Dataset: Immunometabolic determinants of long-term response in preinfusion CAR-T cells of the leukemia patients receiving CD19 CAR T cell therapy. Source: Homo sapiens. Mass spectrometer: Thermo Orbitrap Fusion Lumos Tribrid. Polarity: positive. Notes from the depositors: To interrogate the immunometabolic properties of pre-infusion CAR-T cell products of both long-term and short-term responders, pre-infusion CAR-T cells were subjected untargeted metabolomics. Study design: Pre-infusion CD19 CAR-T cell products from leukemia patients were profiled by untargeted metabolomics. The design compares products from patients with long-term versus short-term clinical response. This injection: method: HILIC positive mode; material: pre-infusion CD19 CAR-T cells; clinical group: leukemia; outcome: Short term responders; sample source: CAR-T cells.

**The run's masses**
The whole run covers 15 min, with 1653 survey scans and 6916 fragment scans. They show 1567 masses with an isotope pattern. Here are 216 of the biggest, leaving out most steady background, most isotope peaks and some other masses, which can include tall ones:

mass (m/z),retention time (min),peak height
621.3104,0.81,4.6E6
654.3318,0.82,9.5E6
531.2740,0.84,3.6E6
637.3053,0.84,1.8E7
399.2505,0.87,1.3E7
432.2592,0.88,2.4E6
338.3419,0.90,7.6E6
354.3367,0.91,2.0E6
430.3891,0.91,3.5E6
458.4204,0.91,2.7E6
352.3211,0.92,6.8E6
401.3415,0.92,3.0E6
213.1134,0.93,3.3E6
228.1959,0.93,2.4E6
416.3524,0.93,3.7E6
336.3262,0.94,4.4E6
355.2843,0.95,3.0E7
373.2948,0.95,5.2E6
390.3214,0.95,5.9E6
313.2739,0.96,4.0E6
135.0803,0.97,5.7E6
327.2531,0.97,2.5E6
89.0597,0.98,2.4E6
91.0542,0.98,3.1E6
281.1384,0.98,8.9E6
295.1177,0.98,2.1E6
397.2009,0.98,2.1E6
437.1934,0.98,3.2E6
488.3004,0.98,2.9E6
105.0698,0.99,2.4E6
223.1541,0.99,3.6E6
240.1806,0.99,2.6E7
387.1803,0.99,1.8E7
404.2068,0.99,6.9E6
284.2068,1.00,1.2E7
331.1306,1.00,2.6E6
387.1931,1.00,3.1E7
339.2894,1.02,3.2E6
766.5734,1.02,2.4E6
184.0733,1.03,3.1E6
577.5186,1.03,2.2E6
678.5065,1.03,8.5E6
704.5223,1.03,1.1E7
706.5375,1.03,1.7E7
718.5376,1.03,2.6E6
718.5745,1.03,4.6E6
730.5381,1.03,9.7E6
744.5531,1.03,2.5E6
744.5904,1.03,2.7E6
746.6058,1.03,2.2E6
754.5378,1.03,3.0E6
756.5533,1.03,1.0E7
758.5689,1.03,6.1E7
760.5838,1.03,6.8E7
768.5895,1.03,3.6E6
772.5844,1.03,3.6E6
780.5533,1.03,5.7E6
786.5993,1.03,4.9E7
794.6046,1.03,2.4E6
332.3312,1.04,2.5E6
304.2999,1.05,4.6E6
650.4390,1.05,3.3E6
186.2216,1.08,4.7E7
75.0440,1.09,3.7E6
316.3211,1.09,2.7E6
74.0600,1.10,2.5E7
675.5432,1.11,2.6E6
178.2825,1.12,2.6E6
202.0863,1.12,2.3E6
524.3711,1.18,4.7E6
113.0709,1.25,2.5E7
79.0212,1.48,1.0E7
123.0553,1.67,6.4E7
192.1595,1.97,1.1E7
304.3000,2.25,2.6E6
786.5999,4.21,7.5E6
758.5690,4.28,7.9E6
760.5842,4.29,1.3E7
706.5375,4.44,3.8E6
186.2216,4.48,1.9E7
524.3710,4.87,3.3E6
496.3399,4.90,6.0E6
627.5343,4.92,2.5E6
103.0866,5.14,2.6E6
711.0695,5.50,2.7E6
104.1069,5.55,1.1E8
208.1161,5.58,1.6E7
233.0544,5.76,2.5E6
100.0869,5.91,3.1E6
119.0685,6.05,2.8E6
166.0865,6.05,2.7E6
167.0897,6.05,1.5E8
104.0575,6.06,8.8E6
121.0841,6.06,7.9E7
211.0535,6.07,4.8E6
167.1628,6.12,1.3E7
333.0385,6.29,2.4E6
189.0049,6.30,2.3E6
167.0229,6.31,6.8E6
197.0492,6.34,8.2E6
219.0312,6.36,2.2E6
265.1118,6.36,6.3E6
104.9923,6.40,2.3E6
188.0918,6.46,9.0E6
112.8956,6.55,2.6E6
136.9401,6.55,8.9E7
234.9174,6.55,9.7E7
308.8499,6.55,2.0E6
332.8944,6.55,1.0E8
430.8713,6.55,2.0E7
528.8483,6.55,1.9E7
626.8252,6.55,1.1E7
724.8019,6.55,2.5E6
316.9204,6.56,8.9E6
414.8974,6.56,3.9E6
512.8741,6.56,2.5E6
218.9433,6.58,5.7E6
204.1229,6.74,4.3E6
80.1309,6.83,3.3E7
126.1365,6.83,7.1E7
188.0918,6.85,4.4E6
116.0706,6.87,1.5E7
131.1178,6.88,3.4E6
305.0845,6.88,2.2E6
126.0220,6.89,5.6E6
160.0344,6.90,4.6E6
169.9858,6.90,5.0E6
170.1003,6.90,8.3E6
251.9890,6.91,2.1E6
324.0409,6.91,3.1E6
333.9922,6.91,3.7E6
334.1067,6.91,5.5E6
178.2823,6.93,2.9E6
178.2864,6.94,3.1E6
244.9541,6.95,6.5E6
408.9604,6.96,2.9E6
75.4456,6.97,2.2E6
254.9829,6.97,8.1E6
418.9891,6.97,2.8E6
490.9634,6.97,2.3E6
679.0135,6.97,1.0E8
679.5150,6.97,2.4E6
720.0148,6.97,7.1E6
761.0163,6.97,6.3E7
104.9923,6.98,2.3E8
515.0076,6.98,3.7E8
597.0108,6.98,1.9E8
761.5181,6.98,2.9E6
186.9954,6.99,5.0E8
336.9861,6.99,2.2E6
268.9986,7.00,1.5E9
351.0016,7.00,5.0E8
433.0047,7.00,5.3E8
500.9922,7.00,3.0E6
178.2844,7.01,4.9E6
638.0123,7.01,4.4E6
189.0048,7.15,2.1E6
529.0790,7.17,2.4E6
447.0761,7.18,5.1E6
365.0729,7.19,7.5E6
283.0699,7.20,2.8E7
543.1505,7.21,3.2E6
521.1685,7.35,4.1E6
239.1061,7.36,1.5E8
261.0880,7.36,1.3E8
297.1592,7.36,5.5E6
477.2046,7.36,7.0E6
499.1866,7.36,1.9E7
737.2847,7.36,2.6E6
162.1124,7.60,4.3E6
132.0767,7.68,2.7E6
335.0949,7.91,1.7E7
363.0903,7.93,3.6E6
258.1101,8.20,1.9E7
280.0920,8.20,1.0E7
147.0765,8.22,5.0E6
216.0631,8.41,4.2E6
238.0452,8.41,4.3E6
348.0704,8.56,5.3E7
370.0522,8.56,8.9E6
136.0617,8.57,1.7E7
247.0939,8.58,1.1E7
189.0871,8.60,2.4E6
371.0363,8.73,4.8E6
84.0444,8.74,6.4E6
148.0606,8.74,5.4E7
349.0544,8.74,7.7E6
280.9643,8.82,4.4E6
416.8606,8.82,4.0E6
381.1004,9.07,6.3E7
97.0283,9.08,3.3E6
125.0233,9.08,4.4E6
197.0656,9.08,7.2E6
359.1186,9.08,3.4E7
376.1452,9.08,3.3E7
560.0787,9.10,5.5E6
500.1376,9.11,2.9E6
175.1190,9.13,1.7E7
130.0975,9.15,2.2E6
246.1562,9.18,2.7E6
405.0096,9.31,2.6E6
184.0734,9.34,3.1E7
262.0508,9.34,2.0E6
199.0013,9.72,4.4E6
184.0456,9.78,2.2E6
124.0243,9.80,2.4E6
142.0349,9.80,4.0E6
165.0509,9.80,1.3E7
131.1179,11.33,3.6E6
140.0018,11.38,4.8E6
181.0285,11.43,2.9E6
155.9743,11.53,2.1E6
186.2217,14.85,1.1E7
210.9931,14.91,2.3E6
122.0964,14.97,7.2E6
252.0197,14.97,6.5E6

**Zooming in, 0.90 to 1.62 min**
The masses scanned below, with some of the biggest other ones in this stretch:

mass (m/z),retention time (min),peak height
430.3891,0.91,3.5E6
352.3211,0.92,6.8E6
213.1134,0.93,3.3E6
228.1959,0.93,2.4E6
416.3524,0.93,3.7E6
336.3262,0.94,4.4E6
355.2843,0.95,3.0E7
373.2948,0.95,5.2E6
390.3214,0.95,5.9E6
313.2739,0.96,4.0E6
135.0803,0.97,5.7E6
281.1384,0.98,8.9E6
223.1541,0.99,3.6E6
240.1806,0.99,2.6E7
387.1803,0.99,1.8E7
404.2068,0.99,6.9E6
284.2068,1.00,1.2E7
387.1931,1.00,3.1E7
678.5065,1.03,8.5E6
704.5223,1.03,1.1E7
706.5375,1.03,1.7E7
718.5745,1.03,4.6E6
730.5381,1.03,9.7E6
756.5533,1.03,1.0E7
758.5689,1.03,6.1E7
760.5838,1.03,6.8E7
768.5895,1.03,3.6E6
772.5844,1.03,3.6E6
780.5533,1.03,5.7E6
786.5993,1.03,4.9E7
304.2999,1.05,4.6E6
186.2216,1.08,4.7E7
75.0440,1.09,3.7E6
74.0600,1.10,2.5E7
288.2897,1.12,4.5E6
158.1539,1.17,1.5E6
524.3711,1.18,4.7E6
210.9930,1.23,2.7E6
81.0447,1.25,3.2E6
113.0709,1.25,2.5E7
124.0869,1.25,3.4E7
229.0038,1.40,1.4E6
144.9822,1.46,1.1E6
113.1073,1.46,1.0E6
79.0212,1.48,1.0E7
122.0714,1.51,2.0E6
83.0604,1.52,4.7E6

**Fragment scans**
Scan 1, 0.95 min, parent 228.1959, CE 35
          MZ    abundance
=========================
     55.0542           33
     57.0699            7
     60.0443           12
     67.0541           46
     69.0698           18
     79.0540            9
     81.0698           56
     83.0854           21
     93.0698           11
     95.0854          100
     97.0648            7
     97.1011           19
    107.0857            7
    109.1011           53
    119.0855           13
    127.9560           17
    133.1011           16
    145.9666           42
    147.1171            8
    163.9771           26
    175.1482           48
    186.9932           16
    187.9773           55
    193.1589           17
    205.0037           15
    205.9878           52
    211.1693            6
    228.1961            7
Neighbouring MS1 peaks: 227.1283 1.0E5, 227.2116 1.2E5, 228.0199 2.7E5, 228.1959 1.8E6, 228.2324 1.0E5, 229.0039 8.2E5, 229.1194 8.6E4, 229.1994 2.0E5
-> Mass differences fit H2O + NH3 to 193.1589. Small ions: 109.1011 C8H13+, 97.1011 C7H13+, 97.0648 C6H9O+, 95.0854 C7H11+, 83.0854 C6H11+, 81.0698 C6H9+, 69.0698 C5H9+, 67.0541 C5H7+, 60.0443 C2H6NO+, 57.0699 C4H9+, 55.0542 C4H7+.

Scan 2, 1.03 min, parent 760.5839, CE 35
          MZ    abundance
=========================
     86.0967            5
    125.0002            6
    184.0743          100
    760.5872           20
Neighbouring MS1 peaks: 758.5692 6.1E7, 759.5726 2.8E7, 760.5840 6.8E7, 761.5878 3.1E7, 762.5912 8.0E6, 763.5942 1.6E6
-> Likely formula C42H82NO8P ([M+H]+, ion C42H83NO8P+). Likely class: Glycerophospholipids. A better scan would help confirm this.
Annotated peaks:
- 86.0967 C5H12N+
- 125.0002 C2H6O4P+
- 184.0743 C5H15NO4P+
- 760.5872 precursor

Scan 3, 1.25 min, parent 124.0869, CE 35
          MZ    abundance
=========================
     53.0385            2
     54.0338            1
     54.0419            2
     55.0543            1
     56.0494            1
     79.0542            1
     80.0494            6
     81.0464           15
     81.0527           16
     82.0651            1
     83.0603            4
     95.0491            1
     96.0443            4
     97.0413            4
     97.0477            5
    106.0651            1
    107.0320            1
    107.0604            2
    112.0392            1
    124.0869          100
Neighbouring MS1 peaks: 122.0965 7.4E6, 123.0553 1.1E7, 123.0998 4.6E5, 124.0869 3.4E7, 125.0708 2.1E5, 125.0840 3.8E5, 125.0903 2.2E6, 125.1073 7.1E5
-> Likely formula C6H9N3 ([M+H]+, ion C6H10N3+).

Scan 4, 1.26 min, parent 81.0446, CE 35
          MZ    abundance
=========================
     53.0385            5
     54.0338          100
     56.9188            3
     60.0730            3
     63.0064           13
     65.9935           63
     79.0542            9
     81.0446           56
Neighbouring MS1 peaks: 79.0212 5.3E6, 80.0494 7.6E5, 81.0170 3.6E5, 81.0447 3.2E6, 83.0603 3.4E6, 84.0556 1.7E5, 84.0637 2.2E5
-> Mass differences fit HCN to 54.0338. Small ions: 54.0338 C3H4N+.

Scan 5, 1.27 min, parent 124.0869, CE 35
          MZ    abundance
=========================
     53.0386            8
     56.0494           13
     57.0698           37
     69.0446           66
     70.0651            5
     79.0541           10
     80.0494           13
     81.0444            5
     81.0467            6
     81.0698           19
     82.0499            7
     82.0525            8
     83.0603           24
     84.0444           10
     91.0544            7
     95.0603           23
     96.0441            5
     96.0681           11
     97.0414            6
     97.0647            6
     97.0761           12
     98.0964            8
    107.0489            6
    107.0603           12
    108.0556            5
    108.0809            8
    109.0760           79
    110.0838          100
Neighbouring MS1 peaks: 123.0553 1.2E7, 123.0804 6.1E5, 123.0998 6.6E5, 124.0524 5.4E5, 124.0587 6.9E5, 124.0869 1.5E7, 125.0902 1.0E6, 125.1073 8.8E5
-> Ion formula C6H10N3+; adduct and structure open.
Annotated peaks:
- 53.0386 C4H5+ (loss of C2H5N3)
- 56.0494 C3H6N+ (loss of C3H4N2)
- 57.0698 C4H9+ (loss of C2HN3)
- 69.0446 C3H5N2+ (loss of C3H5N)
- 70.0651 C4H8N+ (loss of C2H2N2)
- 80.0494 C5H6N+ (loss of CH4N2)
- 81.0444 C4H5N2+ (loss of C2H5N)
- 83.0603 C4H7N2+ (loss of C2H3N)
- 95.0603 C5H7N2+ (loss of CH3N)
- 97.0761 C5H9N2+ (loss of HCN)
- 107.0603 C6H7N2+ (loss of NH3)
- 108.0556 C5H6N3+ (loss of CH4)

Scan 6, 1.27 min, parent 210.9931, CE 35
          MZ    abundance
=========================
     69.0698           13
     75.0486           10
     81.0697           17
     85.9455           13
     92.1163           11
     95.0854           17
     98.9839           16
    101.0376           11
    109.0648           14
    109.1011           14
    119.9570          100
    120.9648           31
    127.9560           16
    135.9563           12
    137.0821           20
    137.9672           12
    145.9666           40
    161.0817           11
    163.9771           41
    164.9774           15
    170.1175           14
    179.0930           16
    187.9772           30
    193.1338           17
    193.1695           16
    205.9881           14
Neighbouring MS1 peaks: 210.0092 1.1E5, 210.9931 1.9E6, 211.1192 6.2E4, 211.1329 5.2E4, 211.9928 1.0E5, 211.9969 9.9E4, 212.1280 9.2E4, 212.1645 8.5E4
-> Reads as inorganic or metal-containing ion.

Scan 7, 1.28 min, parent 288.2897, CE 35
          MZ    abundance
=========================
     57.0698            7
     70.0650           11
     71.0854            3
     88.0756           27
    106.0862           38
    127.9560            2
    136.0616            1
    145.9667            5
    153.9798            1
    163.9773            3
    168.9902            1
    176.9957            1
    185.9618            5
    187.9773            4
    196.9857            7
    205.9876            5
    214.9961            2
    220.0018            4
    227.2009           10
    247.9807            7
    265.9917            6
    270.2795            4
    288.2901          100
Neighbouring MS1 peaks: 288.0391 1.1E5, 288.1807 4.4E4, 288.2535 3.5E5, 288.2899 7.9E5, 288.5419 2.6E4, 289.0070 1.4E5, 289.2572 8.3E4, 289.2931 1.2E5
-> Ion formula C17H38NO2+; adduct and structure open.
Candidates for C17H34O2 [M+NH4]+, with the chance of each:
- 0.26 Methyl hexadecanoate, CCCCCCCCCCCCCCCC(=O)OC
- 0.19 FA 17:0, CCCCCCCCCCCCCCCCC(=O)O
- 0.55 not listed
Annotated peaks:
- 57.0698 C4H9+
- 70.0650 C4H8N+
- 71.0854 C5H11+
- 88.0756 C4H10NO+
- 106.0862 C4H12NO2+
- 270.2795 C17H36NO+ (loss of H2O)
- 288.2901 precursor

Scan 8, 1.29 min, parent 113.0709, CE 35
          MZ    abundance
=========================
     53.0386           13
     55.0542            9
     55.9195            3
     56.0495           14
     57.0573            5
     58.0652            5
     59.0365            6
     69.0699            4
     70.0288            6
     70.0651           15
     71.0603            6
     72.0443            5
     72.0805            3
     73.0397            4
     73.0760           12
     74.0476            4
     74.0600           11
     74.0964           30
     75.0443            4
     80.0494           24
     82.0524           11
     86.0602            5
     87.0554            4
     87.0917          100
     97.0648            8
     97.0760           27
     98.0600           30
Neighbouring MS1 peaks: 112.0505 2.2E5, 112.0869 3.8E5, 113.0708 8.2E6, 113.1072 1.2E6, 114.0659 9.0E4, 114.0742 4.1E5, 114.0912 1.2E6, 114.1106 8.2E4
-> Ion formula probably C5H9N2O+.

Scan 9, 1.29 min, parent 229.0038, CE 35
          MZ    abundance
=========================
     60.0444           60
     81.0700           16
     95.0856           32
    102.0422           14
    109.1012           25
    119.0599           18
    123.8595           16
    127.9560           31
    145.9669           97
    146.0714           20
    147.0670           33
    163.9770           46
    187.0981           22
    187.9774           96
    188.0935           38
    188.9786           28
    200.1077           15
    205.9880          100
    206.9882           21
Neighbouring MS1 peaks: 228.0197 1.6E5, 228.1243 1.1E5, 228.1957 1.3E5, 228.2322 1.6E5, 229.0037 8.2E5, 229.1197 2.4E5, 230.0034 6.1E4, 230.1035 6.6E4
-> Reads as inorganic or metal-containing ion. A better scan would help confirm this.

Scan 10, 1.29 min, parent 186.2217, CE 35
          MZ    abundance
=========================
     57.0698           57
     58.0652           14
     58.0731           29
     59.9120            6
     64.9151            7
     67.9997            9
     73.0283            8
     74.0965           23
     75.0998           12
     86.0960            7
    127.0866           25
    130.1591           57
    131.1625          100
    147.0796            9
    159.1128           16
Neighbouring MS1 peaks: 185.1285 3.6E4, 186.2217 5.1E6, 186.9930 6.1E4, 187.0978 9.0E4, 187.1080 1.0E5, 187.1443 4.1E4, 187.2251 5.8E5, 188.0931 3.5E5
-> Ion formula C12H28N+; adduct and structure open. Much of the strong signal is not assigned to this ion.

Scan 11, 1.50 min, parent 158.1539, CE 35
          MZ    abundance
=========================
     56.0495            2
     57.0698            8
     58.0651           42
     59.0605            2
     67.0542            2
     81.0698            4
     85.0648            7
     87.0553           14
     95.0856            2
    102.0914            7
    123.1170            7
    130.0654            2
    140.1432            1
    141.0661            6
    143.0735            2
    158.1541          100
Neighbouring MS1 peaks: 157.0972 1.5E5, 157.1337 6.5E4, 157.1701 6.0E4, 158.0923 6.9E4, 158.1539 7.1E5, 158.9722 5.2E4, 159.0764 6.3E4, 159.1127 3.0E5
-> Tentatively 2,2,6,6-Tetramethyl-4-piperidinol, CC1(C)CC(O)CC(C)(C)N1 (C9H19NO, [M+H]+).
Candidates for C9H19NO [M+H]+, with the chance of each:
- 0.54 2,2,6,6-Tetramethyl-4-piperidinol, CC1(C)CC(O)CC(C)(C)N1
- 0.46 not listed
Annotated peaks:
- 56.0495 C3H6N+
- 57.0698 C4H9+
- 58.0651 C3H8N+
- 67.0542 C5H7+
- 81.0698 C6H9+
- 85.0648 C5H9O+ (loss of C4H11N)
- 95.0856 C7H11+
- 102.0914 C5H12NO+ (loss of C4H8)
- 123.1170 C9H15+ (loss of H2O + NH3)
- 158.1541 precursor

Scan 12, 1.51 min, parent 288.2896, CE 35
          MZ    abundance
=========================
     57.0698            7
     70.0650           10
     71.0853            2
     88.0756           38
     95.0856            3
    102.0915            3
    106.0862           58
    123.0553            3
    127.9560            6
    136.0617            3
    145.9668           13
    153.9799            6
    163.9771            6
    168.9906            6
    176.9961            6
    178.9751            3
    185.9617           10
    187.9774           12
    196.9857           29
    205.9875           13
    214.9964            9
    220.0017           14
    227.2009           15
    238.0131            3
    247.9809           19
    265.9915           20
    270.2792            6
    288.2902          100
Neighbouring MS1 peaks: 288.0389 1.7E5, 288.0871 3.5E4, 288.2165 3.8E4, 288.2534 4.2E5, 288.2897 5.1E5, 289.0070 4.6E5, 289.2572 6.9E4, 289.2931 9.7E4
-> Ion formula C17H38NO2+; adduct and structure open. The spectrum may be mixed.

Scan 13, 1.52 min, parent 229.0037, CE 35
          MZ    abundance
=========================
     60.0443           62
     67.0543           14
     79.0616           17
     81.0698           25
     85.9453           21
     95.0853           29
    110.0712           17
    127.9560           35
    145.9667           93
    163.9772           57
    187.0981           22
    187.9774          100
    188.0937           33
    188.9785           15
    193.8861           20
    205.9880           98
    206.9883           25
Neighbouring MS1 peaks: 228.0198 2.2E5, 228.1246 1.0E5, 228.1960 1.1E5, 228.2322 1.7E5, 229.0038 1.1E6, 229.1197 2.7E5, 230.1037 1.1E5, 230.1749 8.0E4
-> Reads as inorganic or metal-containing ion. A better scan would help confirm this.

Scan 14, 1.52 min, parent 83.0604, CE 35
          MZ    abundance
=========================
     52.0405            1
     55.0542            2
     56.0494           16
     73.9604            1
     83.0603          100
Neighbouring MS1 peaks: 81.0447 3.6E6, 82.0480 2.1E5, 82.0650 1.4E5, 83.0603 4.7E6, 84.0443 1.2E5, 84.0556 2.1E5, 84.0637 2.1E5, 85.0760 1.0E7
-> Likely formula C4H6N2 ([M+H]+, ion C4H7N2+).
Candidates for C4H6N2 [M+H]+, with the chance of each:
- 0.24 Fomepizole, Cc1cn[nH]c1
- 0.16 1-Methylimidazole, Cn1ccnc1
- 0.08 2-Methylimidazole, Cc1ncc[nH]1
- 0.52 not listed
Annotated peaks:
- 56.0494 C3H6N+ (loss of HCN)
- 83.0603 precursor

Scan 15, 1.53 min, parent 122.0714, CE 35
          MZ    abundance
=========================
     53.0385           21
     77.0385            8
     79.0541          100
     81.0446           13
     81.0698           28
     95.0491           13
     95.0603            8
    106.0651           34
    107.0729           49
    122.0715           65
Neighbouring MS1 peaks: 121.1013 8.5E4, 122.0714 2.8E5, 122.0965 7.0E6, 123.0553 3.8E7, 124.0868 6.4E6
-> Likely formula C6H7N3 ([M+H]+, ion C6H8N3+). The spectrum may be mixed.

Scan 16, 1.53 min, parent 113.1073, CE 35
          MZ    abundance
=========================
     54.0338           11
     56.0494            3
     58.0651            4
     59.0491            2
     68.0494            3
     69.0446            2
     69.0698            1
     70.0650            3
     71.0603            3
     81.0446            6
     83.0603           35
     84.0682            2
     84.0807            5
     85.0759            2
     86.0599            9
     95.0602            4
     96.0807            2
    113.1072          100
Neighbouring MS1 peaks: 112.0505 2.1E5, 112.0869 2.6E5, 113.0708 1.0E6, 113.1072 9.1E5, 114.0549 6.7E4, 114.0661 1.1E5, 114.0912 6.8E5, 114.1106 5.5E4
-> Tentatively 1,4-Diazabicyclo[2.2.2]octane, C1CN2CCN1CC2 or a related isomer (C6H12N2, [M+H]+). The spectrum may be mixed.
Candidates for C6H12N2 [M+H]+, with the chance of each:
- 0.39 1,4-Diazabicyclo[2.2.2]octane, C1CN2CCN1CC2
- 0.61 not listed
Annotated peaks:
- 54.0338 C3H4N+ (loss of C3H9N)
- 56.0494 C3H6N+ (loss of C3H7N)
- 58.0651 C3H8N+ (loss of C3H5N)
- 68.0494 C4H6N+ (loss of C2H7N)
- 69.0446 C3H5N2+ (loss of C3H8)
- 70.0650 C4H8N+ (loss of C2H5N)
- 71.0603 C3H7N2+ (loss of C3H6)
- 83.0603 C4H7N2+ (loss of C2H6)
- 84.0807 C5H10N+ (loss of CH3N)
- 85.0759 C4H9N2+ (loss of C2H4)
- 96.0807 C6H10N+ (loss of NH3)
- 113.1072 precursor

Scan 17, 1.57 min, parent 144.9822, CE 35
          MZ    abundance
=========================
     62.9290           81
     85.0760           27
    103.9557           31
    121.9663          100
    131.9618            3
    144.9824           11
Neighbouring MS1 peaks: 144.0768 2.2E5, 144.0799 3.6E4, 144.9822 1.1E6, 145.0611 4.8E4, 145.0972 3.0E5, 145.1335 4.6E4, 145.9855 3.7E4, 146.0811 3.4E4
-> Reads as inorganic or metal-containing ion. A better scan would help confirm this.

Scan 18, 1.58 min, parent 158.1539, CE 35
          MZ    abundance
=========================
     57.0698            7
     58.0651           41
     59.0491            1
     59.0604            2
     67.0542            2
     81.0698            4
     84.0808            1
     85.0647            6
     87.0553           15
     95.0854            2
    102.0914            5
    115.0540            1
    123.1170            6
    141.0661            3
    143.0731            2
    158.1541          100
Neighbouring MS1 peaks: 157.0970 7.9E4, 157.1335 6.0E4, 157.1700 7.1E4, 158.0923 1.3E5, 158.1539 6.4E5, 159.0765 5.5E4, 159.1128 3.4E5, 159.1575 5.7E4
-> Tentatively 2,2,6,6-Tetramethyl-4-piperidinol, CC1(C)CC(O)CC(C)(C)N1 (C9H19NO, [M+H]+).
Candidates for C9H19NO [M+H]+, with the chance of each:
- 0.54 2,2,6,6-Tetramethyl-4-piperidinol, CC1(C)CC(O)CC(C)(C)N1
- 0.46 not listed
Annotated peaks:
- 57.0698 C4H9+
- 58.0651 C3H8N+
- 81.0698 C6H9+
- 85.0647 C5H9O+ (loss of C4H11N)
- 102.0914 C5H12NO+ (loss of C4H8)
- 123.1170 C9H15+ (loss of H2O + NH3)
- 158.1541 precursor

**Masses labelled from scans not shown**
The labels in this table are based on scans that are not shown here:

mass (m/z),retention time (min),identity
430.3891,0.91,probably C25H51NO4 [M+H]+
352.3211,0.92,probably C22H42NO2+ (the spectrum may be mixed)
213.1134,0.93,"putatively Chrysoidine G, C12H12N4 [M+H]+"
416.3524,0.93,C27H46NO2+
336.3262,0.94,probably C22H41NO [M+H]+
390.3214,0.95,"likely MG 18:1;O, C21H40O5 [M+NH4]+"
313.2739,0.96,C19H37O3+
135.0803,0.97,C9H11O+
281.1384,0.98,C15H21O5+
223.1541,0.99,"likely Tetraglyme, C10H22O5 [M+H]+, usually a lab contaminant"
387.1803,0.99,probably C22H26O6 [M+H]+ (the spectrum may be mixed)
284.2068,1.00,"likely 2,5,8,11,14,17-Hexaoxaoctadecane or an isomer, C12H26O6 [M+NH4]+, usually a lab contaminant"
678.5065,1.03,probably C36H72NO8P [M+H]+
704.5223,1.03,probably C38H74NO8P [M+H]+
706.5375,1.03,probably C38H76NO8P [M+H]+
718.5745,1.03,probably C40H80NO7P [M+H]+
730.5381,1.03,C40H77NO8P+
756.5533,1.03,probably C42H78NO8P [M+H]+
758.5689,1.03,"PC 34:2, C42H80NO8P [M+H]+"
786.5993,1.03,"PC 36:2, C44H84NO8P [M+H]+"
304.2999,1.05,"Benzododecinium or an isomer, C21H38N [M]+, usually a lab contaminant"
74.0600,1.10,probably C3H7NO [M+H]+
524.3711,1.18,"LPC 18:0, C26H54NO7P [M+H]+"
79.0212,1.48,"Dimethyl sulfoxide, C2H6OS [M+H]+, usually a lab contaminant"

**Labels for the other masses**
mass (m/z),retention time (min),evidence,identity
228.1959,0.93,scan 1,unassigned
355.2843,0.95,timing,probably [M+H-H2O]+ of the molecule that gives 390.3214 (likely MG 18:1;O)
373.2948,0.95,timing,probably [M+H]+ of the molecule that gives 390.3214 (likely MG 18:1;O)
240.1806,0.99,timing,"probably [M+NH4]+ of the molecule that gives 223.1541 (likely Tetraglyme), usually a lab contaminant"
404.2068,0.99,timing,probably [M+NH4]+ of the molecule that gives 387.1803 (C22H26O6)
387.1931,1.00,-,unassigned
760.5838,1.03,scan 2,probably C42H82NO8P [M+H]+
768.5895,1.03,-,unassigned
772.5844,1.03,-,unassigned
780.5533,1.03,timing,probably [M+Na]+ of the molecule that gives 758.5689 (PC 34:2)
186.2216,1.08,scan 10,probably C12H28N+ (the spectrum may be mixed)
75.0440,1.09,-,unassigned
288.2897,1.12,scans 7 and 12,C17H38NO2+
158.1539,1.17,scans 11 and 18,"tentatively 2,2,6,6-Tetramethyl-4-piperidinol, C9H19NO [M+H]+, usually a lab contaminant"
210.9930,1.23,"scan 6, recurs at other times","probably an inorganic or metal-containing ion (perhaps background, or a peak's tail)"
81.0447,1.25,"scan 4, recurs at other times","unassigned (perhaps background, or a peak's tail)"
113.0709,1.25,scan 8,tentatively C5H9N2O+
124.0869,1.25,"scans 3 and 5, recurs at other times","probably C6H9N3 [M+H]+ (perhaps background, or a peak's tail)"
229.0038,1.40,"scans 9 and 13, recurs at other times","probably an inorganic or metal-containing ion (perhaps background, or a peak's tail)"
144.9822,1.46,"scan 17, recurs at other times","probably an inorganic or metal-containing ion (perhaps background, or a peak's tail)"
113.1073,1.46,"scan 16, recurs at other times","tentatively 1,4-Diazabicyclo[2.2.2]octane or an isomer, C6H12N2 [M+H]+ (the spectrum may be mixed), usually a lab contaminant (perhaps background, or a peak's tail)"
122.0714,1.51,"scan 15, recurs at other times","probably C6H7N3 [M+H]+ (the spectrum may be mixed) (perhaps background, or a peak's tail)"
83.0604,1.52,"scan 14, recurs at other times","probably C4H6N2 [M+H]+ (perhaps background, or a peak's tail)"

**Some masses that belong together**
- At 0.95 min, 3 masses probably come from one molecule, likely MG 18:1;O (C21H40O5): 390.3214 [M+NH4]+, 373.2948 [M+H]+ and 355.2843 [M+H-H2O]+.
- At 0.99 min, 2 masses probably come from one molecule, likely Tetraglyme (C10H22O5), usually a lab contaminant: 223.1541 [M+H]+ and 240.1806 [M+NH4]+.
- At 0.99 min, 2 masses probably come from one molecule, C22H26O6: 387.1803 [M+H]+ and 404.2068 [M+NH4]+.
- At 1.03 min, 2 masses probably come from one molecule, PC 34:2 (C42H80NO8P): 758.5689 [M+H]+ and 780.5533 [M+Na]+.